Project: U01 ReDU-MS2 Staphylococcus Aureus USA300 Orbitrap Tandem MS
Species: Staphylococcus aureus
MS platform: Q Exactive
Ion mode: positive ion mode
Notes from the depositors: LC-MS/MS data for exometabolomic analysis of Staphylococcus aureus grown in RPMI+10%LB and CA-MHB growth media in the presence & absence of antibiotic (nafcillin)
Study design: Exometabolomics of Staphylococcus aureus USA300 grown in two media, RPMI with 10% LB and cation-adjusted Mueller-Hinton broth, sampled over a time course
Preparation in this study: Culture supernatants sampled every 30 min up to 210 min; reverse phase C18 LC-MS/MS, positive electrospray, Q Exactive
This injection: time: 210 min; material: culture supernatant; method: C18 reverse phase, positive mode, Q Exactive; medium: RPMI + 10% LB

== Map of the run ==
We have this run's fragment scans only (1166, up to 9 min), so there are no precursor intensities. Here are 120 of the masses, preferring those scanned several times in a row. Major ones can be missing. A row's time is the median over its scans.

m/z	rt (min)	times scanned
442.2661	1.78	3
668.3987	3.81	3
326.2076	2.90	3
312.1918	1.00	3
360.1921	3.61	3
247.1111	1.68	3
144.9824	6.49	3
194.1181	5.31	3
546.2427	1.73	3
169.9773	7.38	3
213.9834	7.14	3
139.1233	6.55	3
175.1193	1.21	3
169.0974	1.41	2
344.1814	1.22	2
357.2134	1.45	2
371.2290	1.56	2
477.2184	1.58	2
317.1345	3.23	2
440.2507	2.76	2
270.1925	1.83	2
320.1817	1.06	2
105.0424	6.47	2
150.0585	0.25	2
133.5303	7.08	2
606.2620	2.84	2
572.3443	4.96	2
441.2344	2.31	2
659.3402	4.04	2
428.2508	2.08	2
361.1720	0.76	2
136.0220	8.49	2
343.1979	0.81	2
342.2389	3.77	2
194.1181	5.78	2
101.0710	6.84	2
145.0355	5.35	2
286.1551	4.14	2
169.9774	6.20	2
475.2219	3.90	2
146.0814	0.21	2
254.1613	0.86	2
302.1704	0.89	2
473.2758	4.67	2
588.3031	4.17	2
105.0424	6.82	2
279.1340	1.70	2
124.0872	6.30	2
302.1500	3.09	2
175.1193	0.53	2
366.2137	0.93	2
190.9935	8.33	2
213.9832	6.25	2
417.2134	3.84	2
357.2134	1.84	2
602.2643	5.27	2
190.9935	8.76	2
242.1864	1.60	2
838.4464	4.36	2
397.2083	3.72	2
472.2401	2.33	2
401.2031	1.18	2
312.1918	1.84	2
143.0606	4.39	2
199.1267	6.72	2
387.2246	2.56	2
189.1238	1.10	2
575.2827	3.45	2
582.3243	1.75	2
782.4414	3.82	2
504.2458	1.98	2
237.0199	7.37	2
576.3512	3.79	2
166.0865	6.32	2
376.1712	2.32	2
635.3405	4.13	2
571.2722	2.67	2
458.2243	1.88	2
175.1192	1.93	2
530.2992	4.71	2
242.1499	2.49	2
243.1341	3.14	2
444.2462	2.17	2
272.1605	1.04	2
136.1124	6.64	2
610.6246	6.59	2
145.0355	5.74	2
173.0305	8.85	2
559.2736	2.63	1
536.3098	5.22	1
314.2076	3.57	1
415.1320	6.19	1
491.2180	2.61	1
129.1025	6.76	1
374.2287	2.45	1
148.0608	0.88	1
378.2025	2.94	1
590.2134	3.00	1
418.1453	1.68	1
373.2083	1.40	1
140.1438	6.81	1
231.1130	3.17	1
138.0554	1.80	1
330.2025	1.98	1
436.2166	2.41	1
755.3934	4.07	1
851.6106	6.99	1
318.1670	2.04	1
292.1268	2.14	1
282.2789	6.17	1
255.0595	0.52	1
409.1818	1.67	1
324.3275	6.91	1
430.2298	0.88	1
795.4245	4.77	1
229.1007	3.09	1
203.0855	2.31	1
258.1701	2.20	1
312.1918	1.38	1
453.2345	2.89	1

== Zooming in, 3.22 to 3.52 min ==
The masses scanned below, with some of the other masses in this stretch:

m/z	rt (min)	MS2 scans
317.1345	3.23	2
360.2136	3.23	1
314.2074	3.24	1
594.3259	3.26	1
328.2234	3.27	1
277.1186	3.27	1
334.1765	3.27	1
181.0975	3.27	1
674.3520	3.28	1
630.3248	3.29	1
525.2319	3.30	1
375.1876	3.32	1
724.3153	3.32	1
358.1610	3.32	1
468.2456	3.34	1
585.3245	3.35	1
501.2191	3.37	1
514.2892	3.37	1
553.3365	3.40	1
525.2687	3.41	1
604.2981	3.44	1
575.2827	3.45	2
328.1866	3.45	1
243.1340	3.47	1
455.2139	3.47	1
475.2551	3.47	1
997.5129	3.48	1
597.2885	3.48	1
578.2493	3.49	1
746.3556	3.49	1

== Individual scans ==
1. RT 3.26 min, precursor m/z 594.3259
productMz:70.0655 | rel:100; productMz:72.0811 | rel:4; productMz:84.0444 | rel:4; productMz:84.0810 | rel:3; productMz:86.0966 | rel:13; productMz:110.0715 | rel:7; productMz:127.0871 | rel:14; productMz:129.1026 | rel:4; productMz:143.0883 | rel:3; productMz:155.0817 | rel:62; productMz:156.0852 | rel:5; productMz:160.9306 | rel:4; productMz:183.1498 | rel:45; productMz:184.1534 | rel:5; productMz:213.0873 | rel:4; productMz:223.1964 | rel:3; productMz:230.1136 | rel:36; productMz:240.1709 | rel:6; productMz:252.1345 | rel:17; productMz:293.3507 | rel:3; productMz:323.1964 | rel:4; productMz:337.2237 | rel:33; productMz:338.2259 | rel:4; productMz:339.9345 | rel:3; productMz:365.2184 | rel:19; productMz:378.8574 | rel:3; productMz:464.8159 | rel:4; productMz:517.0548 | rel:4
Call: Assigned ions: 155.0817 C7H11N2O2+, 70.0655 C4H8N+. [M+H]+ of C27H43N7O8; a weak lead is CCC(C)C(NC(=O)C1CCCN1C(=O)CNC(=O)C1CCCN1)C(=O)N1CCCC1C(=O)NC(CC(N)=O)C(=O)O or something close to it.

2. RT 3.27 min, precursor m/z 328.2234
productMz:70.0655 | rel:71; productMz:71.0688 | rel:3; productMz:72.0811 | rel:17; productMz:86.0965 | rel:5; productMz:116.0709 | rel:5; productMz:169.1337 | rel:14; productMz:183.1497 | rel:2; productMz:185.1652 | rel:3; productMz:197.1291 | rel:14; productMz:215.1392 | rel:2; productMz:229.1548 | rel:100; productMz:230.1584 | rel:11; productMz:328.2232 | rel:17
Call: [M+H]+ of C16H29N3O4; a weak lead is Diprotin B, CC(C)CC(NC(=O)C1CCCN1C(=O)C(N)C(C)C)C(=O)O or something close to it. Likely class: Carboxylic acids and derivatives.
Structure candidates for C16H29N3O4 [M+H]+, most likely first:
  Diprotin B, CC(C)CC(NC(=O)C1CCCN1C(=O)C(N)C(C)C)C(=O)O, p=30%
  CCC(C)C(NC(=O)C1CCCN1C(=O)C(N)C(C)C)C(=O)O, p=11%
  not listed, p=59%

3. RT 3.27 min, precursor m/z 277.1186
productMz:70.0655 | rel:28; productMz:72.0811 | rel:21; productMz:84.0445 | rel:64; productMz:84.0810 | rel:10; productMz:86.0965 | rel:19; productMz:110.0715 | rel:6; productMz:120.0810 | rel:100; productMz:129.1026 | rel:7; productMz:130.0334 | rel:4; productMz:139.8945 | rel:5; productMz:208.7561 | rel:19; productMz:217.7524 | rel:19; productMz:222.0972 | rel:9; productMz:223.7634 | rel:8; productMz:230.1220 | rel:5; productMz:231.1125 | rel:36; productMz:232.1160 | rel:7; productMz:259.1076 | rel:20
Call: Losses from the precursor: H2O to 259.1076, CH2O2 to 231.1125. Fragment formulas: 259.1076 C14H15N2O3+, 231.1125 C13H15N2O2+, 120.0810 C8H10N+, 84.0445 C4H6NO+, 72.0811 C4H10N+, 70.0655 C4H8N+. [M+H]+ of C14H16N2O4; a weak lead is 3-(5-benzyl-3,6-dioxopiperazin-2-yl)propanoic acid, O=C(O)CCC1NC(=O)C(Cc2ccccc2)NC1=O or something close to it. Likely class: Carboxylic acids and derivatives.

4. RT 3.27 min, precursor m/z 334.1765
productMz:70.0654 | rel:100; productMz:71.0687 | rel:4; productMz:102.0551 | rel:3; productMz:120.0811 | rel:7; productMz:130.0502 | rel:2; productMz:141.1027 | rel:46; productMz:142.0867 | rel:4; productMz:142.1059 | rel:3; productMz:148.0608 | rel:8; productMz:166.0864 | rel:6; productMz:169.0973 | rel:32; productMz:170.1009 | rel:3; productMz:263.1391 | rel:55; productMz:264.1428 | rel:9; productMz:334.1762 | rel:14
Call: Assigned ions: 263.1391 C14H19N2O3+, 169.0973 C8H13N2O2+, 148.0608 C5H10NO4+, 141.1027 C7H13N2O+, 120.0811 C8H10N+, 70.0654 C4H8N+. Likely Ala-Pro-Phe, CC(N)C(=O)N1CCCC1C(=O)NC(Cc1ccccc1)C(=O)O or a close isomer (C17H23N3O4, [M+H]+). Likely class: Polypeptides.

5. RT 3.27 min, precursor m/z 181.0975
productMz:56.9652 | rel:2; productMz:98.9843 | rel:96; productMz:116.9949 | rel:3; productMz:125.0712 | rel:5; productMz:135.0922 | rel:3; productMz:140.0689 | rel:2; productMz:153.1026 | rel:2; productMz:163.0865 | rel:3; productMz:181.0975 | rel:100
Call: Best ion formula, uncertain: C9H13N2O2+. The call may need more than this one scan.

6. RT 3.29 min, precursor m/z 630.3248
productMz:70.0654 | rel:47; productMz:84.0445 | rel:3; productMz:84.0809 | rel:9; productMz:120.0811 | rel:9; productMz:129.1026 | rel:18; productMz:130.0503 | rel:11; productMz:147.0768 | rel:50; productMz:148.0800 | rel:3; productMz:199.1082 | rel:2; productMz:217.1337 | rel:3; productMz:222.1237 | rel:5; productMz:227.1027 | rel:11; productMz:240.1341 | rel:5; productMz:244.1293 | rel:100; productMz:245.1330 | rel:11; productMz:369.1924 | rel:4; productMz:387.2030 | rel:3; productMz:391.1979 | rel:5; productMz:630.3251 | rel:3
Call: Likely formula C30H43N7O8 ([M+H]+, ion C30H44N7O8+). Likely class: Polypeptides.
Structure candidates for C30H43N7O8 [M+H]+, most likely first:
  NCCCCC(NC(=O)C1CCC(=O)N1)C(=O)NC(Cc1ccccc1)C(=O)N1CCCC1C(=O)NC(CCC(N)=O)C(=O)O (in silico), p=23%
  not listed, p=77%

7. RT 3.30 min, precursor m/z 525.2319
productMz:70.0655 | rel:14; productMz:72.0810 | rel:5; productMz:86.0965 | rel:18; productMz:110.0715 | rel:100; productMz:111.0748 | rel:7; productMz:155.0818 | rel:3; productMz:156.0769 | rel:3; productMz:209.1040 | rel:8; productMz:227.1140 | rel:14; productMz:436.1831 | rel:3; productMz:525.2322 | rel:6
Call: Best ion formula, uncertain: C22H33N6O9+. This scan alone may not settle the call.

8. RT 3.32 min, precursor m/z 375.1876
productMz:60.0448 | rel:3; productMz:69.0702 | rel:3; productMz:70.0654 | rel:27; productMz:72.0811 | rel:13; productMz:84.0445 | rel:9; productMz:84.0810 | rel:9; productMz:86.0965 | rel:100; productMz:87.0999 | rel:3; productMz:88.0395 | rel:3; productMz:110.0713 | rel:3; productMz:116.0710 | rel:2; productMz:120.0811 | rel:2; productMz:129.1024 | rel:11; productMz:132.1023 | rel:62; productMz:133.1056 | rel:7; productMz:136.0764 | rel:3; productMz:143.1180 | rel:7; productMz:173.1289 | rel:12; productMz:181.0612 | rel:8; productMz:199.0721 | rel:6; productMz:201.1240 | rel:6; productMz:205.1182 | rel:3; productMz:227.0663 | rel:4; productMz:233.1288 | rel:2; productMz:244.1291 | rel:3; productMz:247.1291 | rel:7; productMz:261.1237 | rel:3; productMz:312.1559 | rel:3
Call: Peaks explained: 173.1289 C8H17N2O2+, 132.1023 C6H14NO2+, 129.1024 C6H13N2O+, 86.0965 C5H12N+, 72.0811 C4H10N+, 70.0654 C4H8N+. [M+H]+ of C15H26N4O7; a weak lead is Gln-Asp-Ile, CCC(C)C(NC(=O)C(CC(=O)O)NC(=O)C(N)CCC(N)=O)C(=O)O or something close to it.

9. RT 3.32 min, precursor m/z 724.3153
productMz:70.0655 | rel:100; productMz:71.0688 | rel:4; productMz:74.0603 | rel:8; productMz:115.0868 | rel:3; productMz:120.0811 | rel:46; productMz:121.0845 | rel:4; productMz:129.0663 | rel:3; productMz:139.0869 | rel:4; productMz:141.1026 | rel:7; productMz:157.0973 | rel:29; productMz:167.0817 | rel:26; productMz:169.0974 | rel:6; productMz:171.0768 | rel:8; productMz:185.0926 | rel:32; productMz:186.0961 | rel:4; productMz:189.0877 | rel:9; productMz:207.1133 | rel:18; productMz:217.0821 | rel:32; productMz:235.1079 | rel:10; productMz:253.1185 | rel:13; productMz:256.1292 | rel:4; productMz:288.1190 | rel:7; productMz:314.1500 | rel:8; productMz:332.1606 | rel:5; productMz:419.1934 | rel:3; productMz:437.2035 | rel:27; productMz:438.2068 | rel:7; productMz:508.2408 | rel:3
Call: Likely formula C31H45N7O13 ([M+H]+, ion C31H46N7O13+). Likely class: Polypeptides.
Structure candidates for C31H45N7O13 [M+H]+, most likely first:
  CC(NC(=O)C(CC(=O)O)NC(=O)C(N)C(C)O)C(=O)N1CCCC1C(=O)NC(CO)C(=O)NC(Cc1ccccc1)C(=O)NC(CO)C(=O)O (in silico), p=20%
  not listed, p=80%

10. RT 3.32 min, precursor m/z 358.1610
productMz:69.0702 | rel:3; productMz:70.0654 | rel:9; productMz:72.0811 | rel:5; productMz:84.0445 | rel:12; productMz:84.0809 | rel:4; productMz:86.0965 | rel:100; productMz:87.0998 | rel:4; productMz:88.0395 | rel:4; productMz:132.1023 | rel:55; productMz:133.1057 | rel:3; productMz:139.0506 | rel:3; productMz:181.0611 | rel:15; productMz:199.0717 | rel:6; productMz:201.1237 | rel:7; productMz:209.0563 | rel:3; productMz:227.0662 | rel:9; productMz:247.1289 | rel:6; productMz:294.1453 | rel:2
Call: Likely formula C15H23N3O7 ([M+H]+, ion C15H24N3O7+).
Structure candidates for C15H23N3O7 [M+H]+, most likely first:
  CCC(C)C(NC(=O)C(CC(=O)O)NC(=O)C1CCC(=O)N1)C(=O)O (in silico), p=14%
  not listed, p=86%

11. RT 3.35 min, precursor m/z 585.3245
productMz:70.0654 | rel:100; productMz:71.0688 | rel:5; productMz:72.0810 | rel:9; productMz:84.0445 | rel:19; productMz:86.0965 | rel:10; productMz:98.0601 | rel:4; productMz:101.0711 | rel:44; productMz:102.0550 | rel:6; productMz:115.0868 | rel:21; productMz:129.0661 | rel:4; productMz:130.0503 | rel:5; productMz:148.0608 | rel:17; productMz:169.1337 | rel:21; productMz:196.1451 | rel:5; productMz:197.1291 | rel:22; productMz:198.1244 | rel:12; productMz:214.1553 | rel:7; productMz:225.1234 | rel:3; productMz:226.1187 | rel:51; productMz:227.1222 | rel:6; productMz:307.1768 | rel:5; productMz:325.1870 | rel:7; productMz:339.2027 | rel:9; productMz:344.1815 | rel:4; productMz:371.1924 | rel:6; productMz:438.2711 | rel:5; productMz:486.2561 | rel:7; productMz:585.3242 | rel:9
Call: Fragments: 226.1187 C10H16N3O3+, 70.0654 C4H8N+. [M+H]+ of C26H44N6O9; a weak lead is CC(C)CC(NC(=O)C(CCC(N)=O)NC(=O)C1CCCN1C(=O)C(N)C(C)C)C(=O)NC(CCC(=O)O)C(=O)O or something close to it. Likely class: Polypeptides.
Structure candidates for C26H44N6O9 [M+H]+, most likely first:
  CC(C)CC(NC(=O)C(CCC(N)=O)NC(=O)C1CCCN1C(=O)C(N)C(C)C)C(=O)NC(CCC(=O)O)C(=O)O, p=36%
  not listed, p=64%

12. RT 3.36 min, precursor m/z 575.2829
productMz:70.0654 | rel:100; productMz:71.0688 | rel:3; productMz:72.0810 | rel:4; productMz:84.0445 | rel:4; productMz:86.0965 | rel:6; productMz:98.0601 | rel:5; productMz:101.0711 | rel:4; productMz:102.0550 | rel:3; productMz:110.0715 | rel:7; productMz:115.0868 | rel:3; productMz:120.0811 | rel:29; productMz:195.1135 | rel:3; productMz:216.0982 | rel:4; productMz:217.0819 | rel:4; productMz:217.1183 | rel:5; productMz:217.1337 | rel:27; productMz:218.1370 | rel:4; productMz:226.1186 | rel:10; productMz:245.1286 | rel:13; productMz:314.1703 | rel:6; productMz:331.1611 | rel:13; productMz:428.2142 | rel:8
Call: [M+H]+ of C27H38N6O8; a weak lead is NC(=O)CCC(NC(=O)C1CCCN1C(=O)C1CCCN1C(=O)C(N)Cc1ccccc1)C(=O)NC(CO)C(=O)O or something close to it. Likely class: Polypeptides.

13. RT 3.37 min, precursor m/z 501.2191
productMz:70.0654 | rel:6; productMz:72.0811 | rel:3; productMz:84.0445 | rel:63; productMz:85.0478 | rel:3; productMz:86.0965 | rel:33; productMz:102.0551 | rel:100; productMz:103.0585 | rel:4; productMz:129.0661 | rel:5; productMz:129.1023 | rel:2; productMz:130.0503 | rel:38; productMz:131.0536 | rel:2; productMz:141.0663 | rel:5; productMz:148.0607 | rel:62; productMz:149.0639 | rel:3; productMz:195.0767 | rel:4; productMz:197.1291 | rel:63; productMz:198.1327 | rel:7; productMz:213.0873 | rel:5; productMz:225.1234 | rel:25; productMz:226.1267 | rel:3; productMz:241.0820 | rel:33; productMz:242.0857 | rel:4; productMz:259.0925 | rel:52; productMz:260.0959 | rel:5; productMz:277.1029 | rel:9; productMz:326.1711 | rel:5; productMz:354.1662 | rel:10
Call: Likely formula C21H32N4O10 ([M+H]+, ion C21H33N4O10+).
Structure candidates for C21H32N4O10 [M+H]+, most likely first:
  CC(C)CC(NC(=O)C1CCC(=O)N1)C(=O)NC(CCC(=O)O)C(=O)NC(CCC(=O)O)C(=O)O (in silico), p=13%
  CCC(C)C(NC(=O)C1CCC(=O)N1)C(=O)NC(CCC(=O)O)C(=O)NC(CCC(=O)O)C(=O)O (in silico), p=5%
  not listed, p=82%

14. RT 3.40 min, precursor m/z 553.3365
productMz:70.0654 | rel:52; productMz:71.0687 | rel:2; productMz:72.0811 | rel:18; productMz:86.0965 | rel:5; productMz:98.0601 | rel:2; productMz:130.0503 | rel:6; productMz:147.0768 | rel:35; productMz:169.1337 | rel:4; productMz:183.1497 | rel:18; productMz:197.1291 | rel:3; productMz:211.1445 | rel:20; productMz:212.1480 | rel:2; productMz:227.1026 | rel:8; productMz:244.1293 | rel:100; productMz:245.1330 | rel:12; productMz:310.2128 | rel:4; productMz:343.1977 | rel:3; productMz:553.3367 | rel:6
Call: Assigned ions: 244.1293 C10H18N3O4+, 211.1445 C11H19N2O2+, 147.0768 C5H11N2O3+, 70.0654 C4H8N+. [M+H]+ of C26H44N6O7; a weak lead is CC(C)CC(N)C(=O)N1CCCC1C(=O)NC(C(=O)N1CCCC1C(=O)NC(CCC(N)=O)C(=O)O)C(C)C or something close to it.

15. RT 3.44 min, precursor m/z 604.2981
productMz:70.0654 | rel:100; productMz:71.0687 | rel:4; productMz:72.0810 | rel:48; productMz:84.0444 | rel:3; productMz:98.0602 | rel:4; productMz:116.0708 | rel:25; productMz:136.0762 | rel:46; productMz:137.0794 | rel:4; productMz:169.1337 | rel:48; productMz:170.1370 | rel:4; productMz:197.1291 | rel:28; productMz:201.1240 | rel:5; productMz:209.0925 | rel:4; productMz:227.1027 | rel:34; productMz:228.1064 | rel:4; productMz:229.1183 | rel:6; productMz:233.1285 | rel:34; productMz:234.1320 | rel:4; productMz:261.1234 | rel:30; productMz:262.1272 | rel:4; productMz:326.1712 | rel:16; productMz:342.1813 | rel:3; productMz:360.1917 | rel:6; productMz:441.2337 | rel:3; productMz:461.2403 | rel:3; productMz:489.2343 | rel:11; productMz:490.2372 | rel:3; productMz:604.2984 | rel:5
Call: Likely beta-casochemotide-1, CC(C)C(NC(=O)C1CCCN1C(=O)C(N)Cc1ccc(O)cc1)C(=O)NC(CCC(=O)O)C(=O)N1CCCC1C(=O)O or a close isomer (C29H41N5O9, [M+H]+). Likely class: Polypeptides.

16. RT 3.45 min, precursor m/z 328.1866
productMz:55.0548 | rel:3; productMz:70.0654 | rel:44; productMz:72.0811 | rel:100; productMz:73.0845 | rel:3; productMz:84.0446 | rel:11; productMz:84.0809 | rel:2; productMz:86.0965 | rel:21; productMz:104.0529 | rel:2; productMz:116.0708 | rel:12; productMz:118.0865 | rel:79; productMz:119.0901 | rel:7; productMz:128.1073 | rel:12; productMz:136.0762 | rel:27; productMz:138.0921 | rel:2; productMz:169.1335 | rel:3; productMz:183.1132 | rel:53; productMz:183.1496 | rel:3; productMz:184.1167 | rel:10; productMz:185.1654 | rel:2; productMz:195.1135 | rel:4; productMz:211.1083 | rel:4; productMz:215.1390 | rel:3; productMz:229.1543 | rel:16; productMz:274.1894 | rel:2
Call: Likely formula C15H25N3O5 ([M+H]+, ion C15H26N3O5+).
Structure candidates, most likely first:
  CC(C)C(NC(=O)C(NC(=O)C1CCC(=O)N1)C(C)C)C(=O)O as [M+H]+ (in silico), p=16%
  Glu-Val-Val, CC(C)C(NC(=O)C(NC(=O)C(N)CCC(=O)O)C(C)C)C(=O)O as [M+H-H2O]+, p=10%
  not listed, p=74%

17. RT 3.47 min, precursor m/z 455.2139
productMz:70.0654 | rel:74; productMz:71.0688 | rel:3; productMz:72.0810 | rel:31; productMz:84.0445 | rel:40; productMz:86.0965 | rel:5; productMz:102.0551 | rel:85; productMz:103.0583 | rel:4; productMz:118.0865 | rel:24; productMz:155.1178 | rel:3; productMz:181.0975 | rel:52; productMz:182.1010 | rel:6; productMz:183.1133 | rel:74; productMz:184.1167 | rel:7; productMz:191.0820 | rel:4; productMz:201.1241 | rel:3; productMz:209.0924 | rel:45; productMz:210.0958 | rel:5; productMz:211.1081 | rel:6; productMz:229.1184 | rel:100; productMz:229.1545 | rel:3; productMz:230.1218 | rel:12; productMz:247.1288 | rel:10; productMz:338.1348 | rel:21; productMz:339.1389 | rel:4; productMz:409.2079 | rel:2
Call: Peaks explained: 229.1184 C10H17N2O4+, 102.0551 C4H8NO2+. Likely formula C20H30N4O8 ([M+H]+, ion C20H31N4O8+). Likely class: Polypeptides.
Structure candidates for C20H32N4O9 [M+H-H2O]+, most likely first:
  CC(C)C(NC(=O)C(CCC(=O)O)NC(=O)C1CCCN1C(=O)C(N)CCC(=O)O)C(=O)O (in silico), p=10%
  not listed, p=90%

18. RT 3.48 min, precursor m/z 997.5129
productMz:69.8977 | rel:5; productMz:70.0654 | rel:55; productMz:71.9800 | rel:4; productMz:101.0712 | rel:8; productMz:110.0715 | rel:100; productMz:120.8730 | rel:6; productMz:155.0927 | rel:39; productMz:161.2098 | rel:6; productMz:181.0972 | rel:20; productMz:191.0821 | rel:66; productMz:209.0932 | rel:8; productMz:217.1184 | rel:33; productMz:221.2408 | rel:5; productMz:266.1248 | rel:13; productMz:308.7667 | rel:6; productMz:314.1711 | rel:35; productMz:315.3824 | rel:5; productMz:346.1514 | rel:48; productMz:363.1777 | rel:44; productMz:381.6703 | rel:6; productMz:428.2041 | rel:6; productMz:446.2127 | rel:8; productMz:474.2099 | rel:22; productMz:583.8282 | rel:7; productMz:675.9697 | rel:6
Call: Peaks explained: 191.0821 C10H11N2O2+, 110.0715 C5H8N3+. Likely formula C46H68N12O13 ([M+H]+, ion C46H69N12O13+).

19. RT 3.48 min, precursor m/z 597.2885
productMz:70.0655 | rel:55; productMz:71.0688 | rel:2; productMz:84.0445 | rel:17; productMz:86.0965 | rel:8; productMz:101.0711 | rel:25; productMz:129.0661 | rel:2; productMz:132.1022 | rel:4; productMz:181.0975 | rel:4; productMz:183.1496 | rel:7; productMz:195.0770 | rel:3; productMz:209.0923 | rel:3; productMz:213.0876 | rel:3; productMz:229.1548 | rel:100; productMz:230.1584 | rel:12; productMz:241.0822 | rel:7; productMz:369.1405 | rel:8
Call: Likely formula C26H40N6O10 ([M+H]+, ion C26H41N6O10+).

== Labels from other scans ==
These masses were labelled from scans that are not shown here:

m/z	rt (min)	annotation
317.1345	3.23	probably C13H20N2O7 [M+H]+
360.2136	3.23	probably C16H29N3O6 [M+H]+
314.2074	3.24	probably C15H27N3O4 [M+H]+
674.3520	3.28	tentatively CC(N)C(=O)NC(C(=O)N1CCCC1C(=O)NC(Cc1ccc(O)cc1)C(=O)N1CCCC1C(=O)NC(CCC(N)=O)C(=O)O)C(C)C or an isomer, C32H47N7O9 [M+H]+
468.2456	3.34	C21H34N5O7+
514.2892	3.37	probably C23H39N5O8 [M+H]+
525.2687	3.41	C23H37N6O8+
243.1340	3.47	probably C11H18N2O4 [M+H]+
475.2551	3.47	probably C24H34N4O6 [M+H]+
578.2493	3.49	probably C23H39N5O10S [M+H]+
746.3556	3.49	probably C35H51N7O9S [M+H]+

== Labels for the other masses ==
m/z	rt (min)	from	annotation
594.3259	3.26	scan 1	tentatively CCC(C)C(NC(=O)C1CCCN1C(=O)CNC(=O)C1CCCN1)C(=O)N1CCCC1C(=O)NC(CC(N)=O)C(=O)O or an isomer, C27H43N7O8 [M+H]+
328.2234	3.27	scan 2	tentatively Diprotin B or an isomer, C16H29N3O4 [M+H]+
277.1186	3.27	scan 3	tentatively 3-(5-benzyl-3,6-dioxopiperazin-2-yl)propanoic acid or an isomer, C14H16N2O4 [M+H]+
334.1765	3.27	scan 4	likely Ala-Pro-Phe or an isomer, C17H23N3O4 [M+H]+
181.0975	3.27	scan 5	tentatively C9H13N2O2+
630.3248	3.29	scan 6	probably C30H43N7O8 [M+H]+
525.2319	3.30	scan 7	tentatively C22H33N6O9+
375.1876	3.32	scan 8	tentatively Gln-Asp-Ile or an isomer, C15H26N4O7 [M+H]+
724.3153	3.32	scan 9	probably C31H45N7O13 [M+H]+
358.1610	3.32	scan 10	probably C15H23N3O7 [M+H]+
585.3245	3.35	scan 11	tentatively CC(C)CC(NC(=O)C(CCC(N)=O)NC(=O)C1CCCN1C(=O)C(N)C(C)C)C(=O)NC(CCC(=O)O)C(=O)O or an isomer, C26H44N6O9 [M+H]+
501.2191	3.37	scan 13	probably C21H32N4O10 [M+H]+
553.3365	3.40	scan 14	tentatively CC(C)CC(N)C(=O)N1CCCC1C(=O)NC(C(=O)N1CCCC1C(=O)NC(CCC(N)=O)C(=O)O)C(C)C or an isomer, C26H44N6O7 [M+H]+
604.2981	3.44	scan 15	likely beta-casochemotide-1 or an isomer, C29H41N5O9 [M+H]+
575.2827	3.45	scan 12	tentatively NC(=O)CCC(NC(=O)C1CCCN1C(=O)C1CCCN1C(=O)C(N)Cc1ccccc1)C(=O)NC(CO)C(=O)O or an isomer, C27H38N6O8 [M+H]+
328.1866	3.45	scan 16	probably C15H25N3O5 [M+H]+
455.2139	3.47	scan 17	probably C20H30N4O8 [M+H]+
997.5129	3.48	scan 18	probably C46H68N12O13 [M+H]+
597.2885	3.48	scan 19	probably C26H40N6O10 [M+H]+